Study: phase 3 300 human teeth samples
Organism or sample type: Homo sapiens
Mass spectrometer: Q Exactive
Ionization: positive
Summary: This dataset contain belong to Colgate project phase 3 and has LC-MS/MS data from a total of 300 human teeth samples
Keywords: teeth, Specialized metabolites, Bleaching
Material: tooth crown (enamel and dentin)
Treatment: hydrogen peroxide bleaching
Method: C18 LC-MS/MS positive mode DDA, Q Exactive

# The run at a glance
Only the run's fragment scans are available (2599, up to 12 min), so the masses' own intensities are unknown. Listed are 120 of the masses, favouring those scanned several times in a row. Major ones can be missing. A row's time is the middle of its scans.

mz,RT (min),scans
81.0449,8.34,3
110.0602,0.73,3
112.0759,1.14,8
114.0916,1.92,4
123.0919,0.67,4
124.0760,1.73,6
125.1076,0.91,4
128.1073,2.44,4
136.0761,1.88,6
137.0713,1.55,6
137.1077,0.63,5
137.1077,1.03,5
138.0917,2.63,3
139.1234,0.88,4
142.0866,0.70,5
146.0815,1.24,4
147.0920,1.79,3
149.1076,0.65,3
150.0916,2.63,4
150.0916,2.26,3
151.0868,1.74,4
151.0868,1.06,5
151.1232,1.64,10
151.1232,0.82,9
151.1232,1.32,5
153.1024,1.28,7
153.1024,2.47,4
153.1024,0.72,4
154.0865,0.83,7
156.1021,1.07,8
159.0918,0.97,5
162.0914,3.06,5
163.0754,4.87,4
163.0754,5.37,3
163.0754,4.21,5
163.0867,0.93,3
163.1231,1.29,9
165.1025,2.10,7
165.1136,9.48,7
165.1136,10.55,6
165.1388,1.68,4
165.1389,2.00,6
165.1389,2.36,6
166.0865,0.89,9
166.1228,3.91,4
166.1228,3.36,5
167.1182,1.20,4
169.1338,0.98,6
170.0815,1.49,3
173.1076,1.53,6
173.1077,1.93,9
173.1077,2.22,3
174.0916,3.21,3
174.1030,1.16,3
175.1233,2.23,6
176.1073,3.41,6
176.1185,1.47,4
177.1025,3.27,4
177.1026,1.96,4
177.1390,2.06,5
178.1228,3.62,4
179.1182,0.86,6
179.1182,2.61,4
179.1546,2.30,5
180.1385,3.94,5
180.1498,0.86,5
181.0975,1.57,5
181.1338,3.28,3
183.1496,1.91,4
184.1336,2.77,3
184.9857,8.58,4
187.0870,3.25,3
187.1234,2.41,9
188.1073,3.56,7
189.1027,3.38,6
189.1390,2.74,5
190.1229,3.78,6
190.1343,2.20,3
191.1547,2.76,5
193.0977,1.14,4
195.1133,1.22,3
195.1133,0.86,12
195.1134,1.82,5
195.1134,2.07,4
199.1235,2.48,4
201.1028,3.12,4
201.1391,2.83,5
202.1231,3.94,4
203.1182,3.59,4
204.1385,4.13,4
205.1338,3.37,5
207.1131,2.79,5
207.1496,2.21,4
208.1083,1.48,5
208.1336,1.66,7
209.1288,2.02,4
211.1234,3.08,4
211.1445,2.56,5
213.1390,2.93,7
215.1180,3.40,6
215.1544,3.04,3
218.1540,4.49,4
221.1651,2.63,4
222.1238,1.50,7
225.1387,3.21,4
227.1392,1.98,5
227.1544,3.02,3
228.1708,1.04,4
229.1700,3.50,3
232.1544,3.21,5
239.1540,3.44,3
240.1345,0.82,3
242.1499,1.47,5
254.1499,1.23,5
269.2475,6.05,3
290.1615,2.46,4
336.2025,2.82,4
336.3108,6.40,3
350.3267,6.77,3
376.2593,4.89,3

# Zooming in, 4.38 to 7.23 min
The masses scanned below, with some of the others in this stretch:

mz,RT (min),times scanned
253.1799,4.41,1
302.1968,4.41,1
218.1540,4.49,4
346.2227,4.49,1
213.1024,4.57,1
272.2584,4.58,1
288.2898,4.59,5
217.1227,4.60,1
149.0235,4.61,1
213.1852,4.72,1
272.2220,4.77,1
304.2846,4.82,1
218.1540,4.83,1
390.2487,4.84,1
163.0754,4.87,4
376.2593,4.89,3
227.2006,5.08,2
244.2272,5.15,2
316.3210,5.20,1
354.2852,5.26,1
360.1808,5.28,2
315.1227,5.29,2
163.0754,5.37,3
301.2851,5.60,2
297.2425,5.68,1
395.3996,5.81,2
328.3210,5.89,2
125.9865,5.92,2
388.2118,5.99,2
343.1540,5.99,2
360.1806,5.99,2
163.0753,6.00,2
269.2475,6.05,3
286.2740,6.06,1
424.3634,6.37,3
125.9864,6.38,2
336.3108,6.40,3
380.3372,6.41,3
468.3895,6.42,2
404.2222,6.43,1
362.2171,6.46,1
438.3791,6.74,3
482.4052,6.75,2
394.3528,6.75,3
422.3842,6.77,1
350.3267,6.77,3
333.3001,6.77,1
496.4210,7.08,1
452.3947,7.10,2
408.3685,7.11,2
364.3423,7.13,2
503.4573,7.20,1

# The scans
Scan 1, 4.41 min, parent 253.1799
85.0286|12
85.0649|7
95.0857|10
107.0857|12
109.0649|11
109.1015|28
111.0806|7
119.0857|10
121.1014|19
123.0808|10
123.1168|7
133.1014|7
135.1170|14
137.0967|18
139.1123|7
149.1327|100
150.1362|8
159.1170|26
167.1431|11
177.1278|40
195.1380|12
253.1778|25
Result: Likely formula C15H24O3 ([M+H]+, ion C15H25O3+).
Peak assignments:
  85.0286 C4H5O2+ (loss of C11H20O)
  85.0649 C5H9O+ (loss of C10H16O2)
  95.0857 C7H11+ (loss of C8H14O3)
  107.0857 C8H11+ (loss of C7H14O3)
  109.0649 C7H9O+ (loss of C8H16O2)
  109.1015 C8H13+ (loss of C7H12O3)
  111.0806 C7H11O+ (loss of C8H14O2)
  119.0857 C9H11+ (loss of C6H14O3)
  121.1014 C9H13+ (loss of C6H12O3)
  123.0808 C8H11O+ (loss of C7H14O2)
  123.1168 C9H15+ (loss of C6H10O3)
  133.1014 C10H13+ (loss of C5H12O3)
  135.1170 C10H15+ (loss of C5H10O3)
  137.0967 C9H13O+ (loss of C6H12O2)
  139.1123 C9H15O+ (loss of C6H10O2)
  149.1327 C11H17+ (loss of C4H8O3)
  159.1170 C12H15+
  167.1431 C11H19O+ (loss of C4H6O2)
  177.1278 C12H17O+ (loss of C3H8O2)
  195.1380 C12H19O2+ (loss of C3H6O)
  253.1778 precursor

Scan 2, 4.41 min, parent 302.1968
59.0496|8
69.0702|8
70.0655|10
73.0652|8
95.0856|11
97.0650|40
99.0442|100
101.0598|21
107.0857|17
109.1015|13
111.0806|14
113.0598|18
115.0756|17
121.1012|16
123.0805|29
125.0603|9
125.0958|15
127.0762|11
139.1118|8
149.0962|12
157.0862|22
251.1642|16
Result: Likely formula C15H24O5 ([M+NH4]+, ion C15H28NO5+).
Peak assignments:
  59.0496 C3H7O+
  69.0702 C5H9+
  73.0652 C4H9O+
  95.0856 C7H11+
  97.0650 C6H9O+
  99.0442 C5H7O2+
  101.0598 C5H9O2+
  107.0857 C8H11+ (loss of C7H17NO5)
  109.1015 C8H13+ (loss of C7H15NO5)
  111.0806 C7H11O+ (loss of C8H17NO4)
  113.0598 C6H9O2+ (loss of C9H19NO3)
  115.0756 C6H11O2+ (loss of C9H17NO3)
  121.1012 C9H13+ (loss of C6H15NO5)
  123.0805 C8H11O+ (loss of C7H17NO4)
  125.0603 C7H9O2+ (loss of C8H19NO3)
  125.0958 C8H13O+ (loss of C7H15NO4)
  127.0762 C7H11O2+ (loss of C8H17NO3)
  139.1118 C9H15O+ (loss of C6H13NO4)
  149.0962 C10H13O+
  157.0862 C8H13O3+ (loss of C7H15NO2)

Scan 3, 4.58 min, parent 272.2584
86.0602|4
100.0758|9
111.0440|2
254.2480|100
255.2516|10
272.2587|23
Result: Likely formula C16H33NO2 ([M+H]+, ion C16H34NO2+).
Peak assignments:
  86.0602 C4H8NO+ (loss of C12H26O)
  100.0758 C5H10NO+ (loss of C11H24O)
  254.2480 C16H32NO+ (loss of H2O)
  272.2587 precursor
Possible structures for C16H33NO2 [M+H]+ (probability):
  CCCCCCCCCCCCN1CCOC(O)C1 (in silico), p=11%
  none of these, p=89%

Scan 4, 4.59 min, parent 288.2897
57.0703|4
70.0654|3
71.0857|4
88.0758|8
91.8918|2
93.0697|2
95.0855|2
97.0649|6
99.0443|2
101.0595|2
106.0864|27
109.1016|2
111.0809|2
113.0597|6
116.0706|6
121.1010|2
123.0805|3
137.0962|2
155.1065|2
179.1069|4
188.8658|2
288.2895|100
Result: Ion formula C17H38NO2+; adduct and structure open.
Peak assignments:
  57.0703 C4H9+
  71.0857 C5H11+
  93.0697 C7H9+
  95.0855 C7H11+
  97.0649 C6H9O+
  101.0595 C5H9O2+
  109.1016 C8H13+
  111.0809 C7H11O+
  121.1010 C9H13+
  288.2895 precursor

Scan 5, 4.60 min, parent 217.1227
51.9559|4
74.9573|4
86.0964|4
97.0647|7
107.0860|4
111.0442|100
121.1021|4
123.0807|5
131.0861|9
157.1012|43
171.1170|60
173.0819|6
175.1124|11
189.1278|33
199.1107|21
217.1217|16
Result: Ion formula C14H17O2+; adduct and structure open.
Peak assignments:
  97.0647 C6H9O+ (loss of C8H8O)
  107.0860 C8H11+ (loss of C6H6O2)
  111.0442 C6H7O2+ (loss of C8H10)
  121.1021 C9H13+ (loss of C5H4O2)
  123.0807 C8H11O+ (loss of C6H6O)
  131.0861 C10H11+ (loss of C4H6O2)
  157.1012 C12H13+ (loss of C2H4O2)
  171.1170 C13H15+ (loss of CH2O2)
  175.1124 C12H15O+ (loss of C2H2O)
  189.1278 C13H17O+ (loss of CO)
  217.1217 precursor

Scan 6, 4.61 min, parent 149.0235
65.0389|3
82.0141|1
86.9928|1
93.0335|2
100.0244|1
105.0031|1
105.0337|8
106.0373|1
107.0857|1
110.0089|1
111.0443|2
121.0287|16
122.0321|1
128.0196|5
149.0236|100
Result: Ion formula C8H5O3+; adduct and structure open. Possibly formed in the source.
Peak assignments:
  65.0389 C5H5+ (loss of C3O3)
  93.0335 C6H5O+ (loss of C2O2)
  105.0337 C7H5O+ (loss of CO2)
  121.0287 C7H5O2+ (loss of CO)
  149.0236 precursor

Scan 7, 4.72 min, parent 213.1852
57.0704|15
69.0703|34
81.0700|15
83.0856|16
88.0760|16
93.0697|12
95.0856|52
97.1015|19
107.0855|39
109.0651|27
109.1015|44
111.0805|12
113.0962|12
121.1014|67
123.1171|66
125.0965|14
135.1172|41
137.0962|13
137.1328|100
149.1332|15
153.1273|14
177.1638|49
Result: Likely formula C13H24O2 ([M+H]+, ion C13H25O2+).
Peak assignments:
  57.0704 C4H9+ (loss of C9H16O2)
  69.0703 C5H9+ (loss of C8H16O2)
  81.0700 C6H9+ (loss of C7H16O2)
  83.0856 C6H11+ (loss of C7H14O2)
  93.0697 C7H9+
  95.0856 C7H11+ (loss of C6H14O2)
  97.1015 C7H13+ (loss of C6H12O2)
  107.0855 C8H11+
  109.0651 C7H9O+
  109.1015 C8H13+ (loss of C5H12O2)
  111.0805 C7H11O+ (loss of C6H14O)
  113.0962 C7H13O+ (loss of C6H12O)
  123.1171 C9H15+ (loss of C4H10O2)
  125.0965 C8H13O+ (loss of C5H12O)
  135.1172 C10H15+
  137.1328 C10H17+ (loss of C3H8O2)
  149.1332 C11H17+
  153.1273 C10H17O+ (loss of C3H8O)
  177.1638 C13H21+ (loss of 2 H2O)

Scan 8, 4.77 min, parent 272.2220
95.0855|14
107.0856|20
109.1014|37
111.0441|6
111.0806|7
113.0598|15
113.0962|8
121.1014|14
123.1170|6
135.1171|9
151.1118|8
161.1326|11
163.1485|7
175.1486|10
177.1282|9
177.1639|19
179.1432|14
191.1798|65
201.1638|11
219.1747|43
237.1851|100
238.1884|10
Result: Likely formula C15H26O3 ([M+NH4]+, ion C15H30NO3+).
Peak assignments:
  95.0855 C7H11+ (loss of C8H19NO3)
  107.0856 C8H11+
  109.1014 C8H13+ (loss of C7H17NO3)
  111.0441 C6H7O2+
  111.0806 C7H11O+ (loss of C8H19NO2)
  113.0598 C6H9O2+ (loss of C9H21NO)
  113.0962 C7H13O+ (loss of C8H17NO2)
  121.1014 C9H13+
  123.1170 C9H15+ (loss of C6H15NO3)
  135.1171 C10H15+
  161.1326 C12H17+
  163.1485 C12H19+
  175.1486 C13H19+
  177.1282 C12H17O+
  177.1639 C13H21+
  179.1432 C12H19O+
  191.1798 C14H23+
  201.1638 C15H21+
  219.1747 C15H23O+ (loss of 2 H2O + NH3)
  237.1851 C15H25O2+ (loss of H2O + NH3)

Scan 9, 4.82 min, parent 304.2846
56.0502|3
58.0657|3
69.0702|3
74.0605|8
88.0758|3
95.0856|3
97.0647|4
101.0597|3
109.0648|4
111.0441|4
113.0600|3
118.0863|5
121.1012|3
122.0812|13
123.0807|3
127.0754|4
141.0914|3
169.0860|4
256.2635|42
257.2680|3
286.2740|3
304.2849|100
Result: Ion formula probably C17H38NO3+.
Peak assignments:
  56.0502 C3H6N+
  58.0657 C3H8N+
  69.0702 C5H9+
  74.0605 C3H8NO+
  88.0758 C4H10NO+
  95.0856 C7H11+
  97.0647 C6H9O+
  101.0597 C5H9O2+
  109.0648 C7H9O+
  113.0600 C6H9O2+
  118.0863 C5H12NO2+ (loss of C12H26O)
  121.1012 C9H13+
  122.0812 C4H12NO3+ (loss of C13H26)
  123.0807 C8H11O+
  127.0754 C7H11O2+
  141.0914 C8H13O2+
  256.2635 C16H34NO+ (loss of CH4O2)
  286.2740 C17H36NO2+ (loss of H2O)
  304.2849 precursor

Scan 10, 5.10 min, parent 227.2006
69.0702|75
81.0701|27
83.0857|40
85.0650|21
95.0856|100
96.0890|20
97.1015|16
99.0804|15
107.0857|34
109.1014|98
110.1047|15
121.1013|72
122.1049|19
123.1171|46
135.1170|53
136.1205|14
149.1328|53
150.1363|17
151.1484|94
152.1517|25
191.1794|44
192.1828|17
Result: Likely formula C14H26O2 ([M+H]+, ion C14H27O2+).
Peak assignments:
  69.0702 C5H9+ (loss of C9H18O2)
  81.0701 C6H9+ (loss of C8H18O2)
  83.0857 C6H11+ (loss of C8H16O2)
  85.0650 C5H9O+ (loss of C9H18O)
  95.0856 C7H11+ (loss of C7H16O2)
  97.1015 C7H13+ (loss of C7H14O2)
  99.0804 C6H11O+ (loss of C8H16O)
  107.0857 C8H11+
  109.1014 C8H13+ (loss of C6H14O2)
  121.1013 C9H13+
  123.1171 C9H15+ (loss of C5H12O2)
  149.1328 C11H17+
  151.1484 C11H19+ (loss of C3H8O2)
  191.1794 C14H23+ (loss of 2 H2O)

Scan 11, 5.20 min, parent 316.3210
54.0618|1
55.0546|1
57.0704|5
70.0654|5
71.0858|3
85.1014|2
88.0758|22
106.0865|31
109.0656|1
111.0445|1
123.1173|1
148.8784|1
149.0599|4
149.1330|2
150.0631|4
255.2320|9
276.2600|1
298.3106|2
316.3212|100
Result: Ion formula C19H42NO2+; adduct and structure open.
Peak assignments:
  57.0704 C4H9+
  71.0858 C5H11+
  85.1014 C6H13+
  123.1173 C9H15+
  149.1330 C11H17+
  298.3106 C19H40NO+ (loss of H2O)
  316.3212 precursor

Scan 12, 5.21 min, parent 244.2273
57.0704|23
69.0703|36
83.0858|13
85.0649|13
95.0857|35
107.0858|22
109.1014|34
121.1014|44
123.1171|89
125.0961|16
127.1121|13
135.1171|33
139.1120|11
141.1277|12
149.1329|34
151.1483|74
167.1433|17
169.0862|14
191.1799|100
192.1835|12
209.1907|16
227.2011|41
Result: Appears at about the same time as scan 10, and together they fit one molecule, C14H26O2, as [M+H]+ there and [M+NH4]+ here. The ion is then C14H30NO2+.
Peak assignments:
  57.0704 C4H9+ (loss of C10H21NO2)
  69.0703 C5H9+ (loss of C9H21NO2)
  83.0858 C6H11+ (loss of C8H19NO2)
  85.0649 C5H9O+ (loss of C9H21NO)
  95.0857 C7H11+
  107.0858 C8H11+
  109.1014 C8H13+
  121.1014 C9H13+
  123.1171 C9H15+
  125.0961 C8H13O+
  127.1121 C8H15O+ (loss of C6H15NO)
  141.1277 C9H17O+ (loss of C5H13NO)
  149.1329 C11H17+
  151.1483 C11H19+
  167.1433 C11H19O+
  191.1799 C14H23+ (loss of 2 H2O + NH3)
  209.1907 C14H25O+ (loss of H2O + NH3)
  227.2011 C14H27O2+ (loss of NH3)

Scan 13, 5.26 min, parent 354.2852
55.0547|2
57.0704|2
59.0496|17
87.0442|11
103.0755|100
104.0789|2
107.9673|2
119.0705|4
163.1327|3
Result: Likely formula C17H36O6 ([M+NH4]+, ion C17H40NO6+). Likely class: Organooxygen compounds.
Peak assignments:
  59.0496 C3H7O+
  87.0442 C4H7O2+
  103.0755 C5H11O2+
  119.0705 C5H11O3+
Possible structures for C17H36O6 [M+NH4]+ (probability):
  CCCCOCCOCCOCOCCOCCOCCCC, p=42%
  none of these, p=58%

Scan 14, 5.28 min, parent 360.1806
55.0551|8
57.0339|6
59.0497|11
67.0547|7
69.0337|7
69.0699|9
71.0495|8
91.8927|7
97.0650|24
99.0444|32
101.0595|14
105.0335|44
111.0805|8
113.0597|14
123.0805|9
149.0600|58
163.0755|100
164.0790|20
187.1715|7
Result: Ion formula C20H26NO5+; adduct and structure open. Likely class: Benzene and substituted derivatives.
Peak assignments:
  55.0551 C4H7+
  57.0339 C3H5O+
  59.0497 C3H7O+
  67.0547 C5H7+
  69.0337 C4H5O+
  69.0699 C5H9+
  71.0495 C4H7O+
  97.0650 C6H9O+
  99.0444 C5H7O2+
  101.0595 C5H9O2+
  105.0335 C7H5O+
  111.0805 C7H11O+
  113.0597 C6H9O2+
  123.0805 C8H11O+
  149.0600 C9H9O2+
  163.0755 C10H11O2+ (loss of C10H15NO3)

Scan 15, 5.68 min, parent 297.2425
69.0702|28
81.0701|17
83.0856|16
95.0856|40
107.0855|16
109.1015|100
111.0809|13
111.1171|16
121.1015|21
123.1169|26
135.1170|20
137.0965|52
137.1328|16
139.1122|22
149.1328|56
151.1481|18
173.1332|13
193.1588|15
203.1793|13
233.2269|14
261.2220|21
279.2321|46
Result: Ion formula C18H33O3+; adduct and structure open.
Peak assignments:
  69.0702 C5H9+
  81.0701 C6H9+
  83.0856 C6H11+
  95.0856 C7H11+
  107.0855 C8H11+ (loss of C10H22O3)
  109.1015 C8H13+ (loss of C10H20O3)
  111.0809 C7H11O+ (loss of C11H22O2)
  111.1171 C8H15+ (loss of C10H18O3)
  121.1015 C9H13+ (loss of C9H20O3)
  123.1169 C9H15+ (loss of C9H18O3)
  135.1170 C10H15+ (loss of C8H18O3)
  137.0965 C9H13O+ (loss of C9H20O2)
  137.1328 C10H17+ (loss of C8H16O3)
  139.1122 C9H15O+ (loss of C9H18O2)
  149.1328 C11H17+ (loss of C7H16O3)
  151.1481 C11H19+ (loss of C7H14O3)
  193.1588 C13H21O+ (loss of C5H12O2)
  203.1793 C15H23+
  233.2269 C17H29+ (loss of CH2O2 + H2O)
  261.2220 C18H29O+ (loss of 2 H2O)
  279.2321 C18H31O2+ (loss of H2O)

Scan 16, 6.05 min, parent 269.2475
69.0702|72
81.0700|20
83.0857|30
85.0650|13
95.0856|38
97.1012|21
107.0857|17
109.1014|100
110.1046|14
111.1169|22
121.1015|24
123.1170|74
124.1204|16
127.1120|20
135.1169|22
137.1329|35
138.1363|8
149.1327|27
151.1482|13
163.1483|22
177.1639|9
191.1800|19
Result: Likely formula C17H32O2 ([M+H]+, ion C17H33O2+).
Peak assignments:
  69.0702 C5H9+
  81.0700 C6H9+ (loss of C11H24O2)
  83.0857 C6H11+ (loss of C11H22O2)
  85.0650 C5H9O+ (loss of C12H24O)
  95.0856 C7H11+ (loss of C10H22O2)
  97.1012 C7H13+ (loss of C10H20O2)
  107.0857 C8H11+
  109.1014 C8H13+ (loss of C9H20O2)
  111.1169 C8H15+ (loss of C9H18O2)
  121.1015 C9H13+
  123.1170 C9H15+ (loss of C8H18O2)
  127.1120 C8H15O+ (loss of C9H18O)
  135.1169 C10H15+
  137.1329 C10H17+ (loss of C7H16O2)
  151.1482 C11H19+ (loss of C6H14O2)
  191.1800 C14H23+
Possible structures for C17H32O2 [M+H]+ (probability):
  CC(O)CC1C(C)(O)CCC2C(C)(C)CCCC21C, p=16%
  none of these, p=84%

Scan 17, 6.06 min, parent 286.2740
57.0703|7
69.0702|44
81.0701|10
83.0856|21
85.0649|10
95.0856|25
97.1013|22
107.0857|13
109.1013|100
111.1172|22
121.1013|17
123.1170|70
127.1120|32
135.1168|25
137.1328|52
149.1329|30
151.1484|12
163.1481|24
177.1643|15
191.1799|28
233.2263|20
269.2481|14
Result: Elutes with scan 16, and together they fit one molecule, C17H32O2, as [M+H]+ there and [M+NH4]+ here. So this ion is probably C17H36NO2+.
Peak assignments:
  57.0703 C4H9+
  69.0702 C5H9+
  81.0701 C6H9+
  83.0856 C6H11+
  85.0649 C5H9O+
  95.0856 C7H11+
  97.1013 C7H13+ (loss of C10H23NO2)
  107.0857 C8H11+
  109.1013 C8H13+
  111.1172 C8H15+ (loss of C9H21NO2)
  121.1013 C9H13+
  123.1170 C9H15+
  127.1120 C8H15O+ (loss of C9H21NO)
  135.1168 C10H15+
  137.1328 C10H17+
  149.1329 C11H17+
  151.1484 C11H19+
  191.1799 C14H23+
  233.2263 C17H29+ (loss of 2 H2O + NH3)
  269.2481 C17H33O2+ (loss of NH3)

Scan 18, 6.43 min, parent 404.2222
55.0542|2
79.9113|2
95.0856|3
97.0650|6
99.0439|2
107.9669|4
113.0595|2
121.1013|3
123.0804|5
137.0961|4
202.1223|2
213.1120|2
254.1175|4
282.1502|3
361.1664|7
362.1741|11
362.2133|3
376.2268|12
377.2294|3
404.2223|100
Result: Ion formula C26H30NO3+; adduct and structure open.
Peak assignments:
  55.0542 C4H7+
  95.0856 C7H11+
  97.0650 C6H9O+
  99.0439 C5H7O2+
  113.0595 C6H9O2+
  121.1013 C9H13+
  123.0804 C8H11O+
  137.0961 C9H13O+
  202.1223 C13H16NO+
  254.1175 C16H16NO2+ (loss of C10H14O)
  282.1502 C18H20NO2+ (loss of C8H10O)
  362.2133 C24H28NO2+ (loss of C2H2O)
  376.2268 C25H30NO2+ (loss of CO)
  404.2223 precursor

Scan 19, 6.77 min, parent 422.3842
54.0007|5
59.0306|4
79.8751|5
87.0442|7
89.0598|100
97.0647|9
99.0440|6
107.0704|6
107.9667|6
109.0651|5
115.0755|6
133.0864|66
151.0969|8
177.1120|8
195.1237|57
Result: Likely formula C23H48O5 ([M+NH4]+, ion C23H52NO5+).
Peak assignments:
  87.0442 C4H7O2+
  97.0647 C6H9O+
  99.0440 C5H7O2+
  107.0704 C4H11O3+
  109.0651 C7H9O+
  115.0755 C6H11O2+
  151.0969 C6H15O4+
  195.1237 C8H19O5+
Possible structures for C23H48O5 [M+NH4]+ (probability):
  2-[2-[2-(2-pentadecoxyethoxy)ethoxy]ethoxy]ethanol, CCCCCCCCCCCCCCCOCCOCCOCCOCCO, p=48%
  none of these, p=52%

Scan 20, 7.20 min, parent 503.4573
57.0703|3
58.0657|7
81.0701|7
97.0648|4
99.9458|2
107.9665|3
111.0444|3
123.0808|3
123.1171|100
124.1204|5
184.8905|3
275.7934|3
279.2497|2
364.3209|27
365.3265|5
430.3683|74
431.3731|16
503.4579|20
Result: Best formula C32H58N2O2 as [M+H]+; not identified further.
Peak assignments:
  58.0657 C3H8N+
  81.0701 C6H9+
  123.1171 C9H15+
  364.3209 C23H42NO2+ (loss of C9H17N)
  430.3683 C28H48NO2+ (loss of C4H11N)
  503.4579 precursor

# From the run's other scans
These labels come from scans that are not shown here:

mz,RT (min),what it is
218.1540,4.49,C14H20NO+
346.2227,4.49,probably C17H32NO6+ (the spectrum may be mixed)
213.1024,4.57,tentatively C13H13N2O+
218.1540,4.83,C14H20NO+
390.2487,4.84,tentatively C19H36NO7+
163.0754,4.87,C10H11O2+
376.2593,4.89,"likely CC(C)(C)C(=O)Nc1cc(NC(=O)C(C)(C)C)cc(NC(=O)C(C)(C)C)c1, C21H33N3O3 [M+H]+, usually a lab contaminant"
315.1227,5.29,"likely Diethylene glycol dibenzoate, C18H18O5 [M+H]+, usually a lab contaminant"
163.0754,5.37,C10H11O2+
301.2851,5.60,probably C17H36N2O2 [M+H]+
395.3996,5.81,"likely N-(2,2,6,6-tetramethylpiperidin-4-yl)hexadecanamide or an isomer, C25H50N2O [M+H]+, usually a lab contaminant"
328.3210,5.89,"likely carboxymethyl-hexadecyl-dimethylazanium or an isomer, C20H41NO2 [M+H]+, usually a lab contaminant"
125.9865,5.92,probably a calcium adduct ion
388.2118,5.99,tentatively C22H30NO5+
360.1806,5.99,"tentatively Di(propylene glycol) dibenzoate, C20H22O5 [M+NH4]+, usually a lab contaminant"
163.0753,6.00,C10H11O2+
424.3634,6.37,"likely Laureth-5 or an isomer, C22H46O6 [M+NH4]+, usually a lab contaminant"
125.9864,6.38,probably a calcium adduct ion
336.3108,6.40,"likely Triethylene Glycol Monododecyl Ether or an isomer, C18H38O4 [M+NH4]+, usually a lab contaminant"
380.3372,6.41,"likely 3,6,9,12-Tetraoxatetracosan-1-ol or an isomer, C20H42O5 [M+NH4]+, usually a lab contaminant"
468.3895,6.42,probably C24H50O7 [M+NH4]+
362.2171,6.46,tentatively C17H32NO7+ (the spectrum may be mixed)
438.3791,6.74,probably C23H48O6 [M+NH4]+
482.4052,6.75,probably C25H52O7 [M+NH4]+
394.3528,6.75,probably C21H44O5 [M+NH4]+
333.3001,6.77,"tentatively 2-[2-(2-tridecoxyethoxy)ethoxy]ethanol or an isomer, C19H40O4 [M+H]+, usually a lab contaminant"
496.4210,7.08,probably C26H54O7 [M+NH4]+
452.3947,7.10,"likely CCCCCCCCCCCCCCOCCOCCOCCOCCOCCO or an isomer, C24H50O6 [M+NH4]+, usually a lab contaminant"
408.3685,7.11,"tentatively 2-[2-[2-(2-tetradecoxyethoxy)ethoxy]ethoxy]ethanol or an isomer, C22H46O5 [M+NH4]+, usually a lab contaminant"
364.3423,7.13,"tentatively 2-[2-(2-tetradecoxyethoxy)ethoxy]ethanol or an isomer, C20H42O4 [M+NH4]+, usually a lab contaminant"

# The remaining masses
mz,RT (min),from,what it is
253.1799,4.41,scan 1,probably C15H24O3 [M+H]+
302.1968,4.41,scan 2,probably C15H24O5 [M+NH4]+
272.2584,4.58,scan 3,probably C16H33NO2 [M+H]+
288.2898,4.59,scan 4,C17H38NO2+
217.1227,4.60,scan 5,C14H17O2+
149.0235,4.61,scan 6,C8H5O3+
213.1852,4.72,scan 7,probably C13H24O2 [M+H]+
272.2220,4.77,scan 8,probably C15H26O3 [M+NH4]+
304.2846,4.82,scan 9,tentatively C17H38NO3+
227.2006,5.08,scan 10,probably C14H26O2 [M+H]+
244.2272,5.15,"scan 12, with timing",probably [M+NH4]+ of the molecule that gives 227.2006 (C14H26O2)
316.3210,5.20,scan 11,C19H42NO2+
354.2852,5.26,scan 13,probably C17H36O6 [M+NH4]+
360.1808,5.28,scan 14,C20H26NO5+
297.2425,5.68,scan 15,C18H33O3+
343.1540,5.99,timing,"probably [M+H]+ of the molecule that gives 360.1806 (tentatively Di(propylene glycol) dibenzoate), usually a lab contaminant"
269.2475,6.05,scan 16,probably C17H32O2 [M+H]+
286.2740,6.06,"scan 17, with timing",probably [M+NH4]+ of the molecule that gives 269.2475 (C17H32O2)
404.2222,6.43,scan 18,C26H30NO3+
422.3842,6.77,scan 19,probably C23H48O5 [M+NH4]+
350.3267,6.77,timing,"probably [M+NH4]+ of the molecule that gives 333.3001 (tentatively 2-[2-(2-tridecoxyethoxy)ethoxy]ethanol or an isomer), usually a lab contaminant"
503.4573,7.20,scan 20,probably C32H58N2O2 [M+H]+

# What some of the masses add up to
- At 5.08 min, 2 masses probably come from one molecule, C14H26O2: 227.2006 [M+H]+ and 244.2272 [M+NH4]+.
- At 5.99 min, 2 masses probably come from one molecule, tentatively Di(propylene glycol) dibenzoate (C20H22O5), usually a lab contaminant: 360.1806 [M+NH4]+ and 343.1540 [M+H]+.
- At 6.05 min, 2 masses probably come from one molecule, C17H32O2: 269.2475 [M+H]+ and 286.2740 [M+NH4]+.
- At 6.77 min, 2 masses probably come from one molecule, tentatively 2-[2-(2-tridecoxyethoxy)ethoxy]ethanol or an isomer (C19H40O4), usually a lab contaminant: 333.3001 [M+H]+ and 350.3267 [M+NH4]+.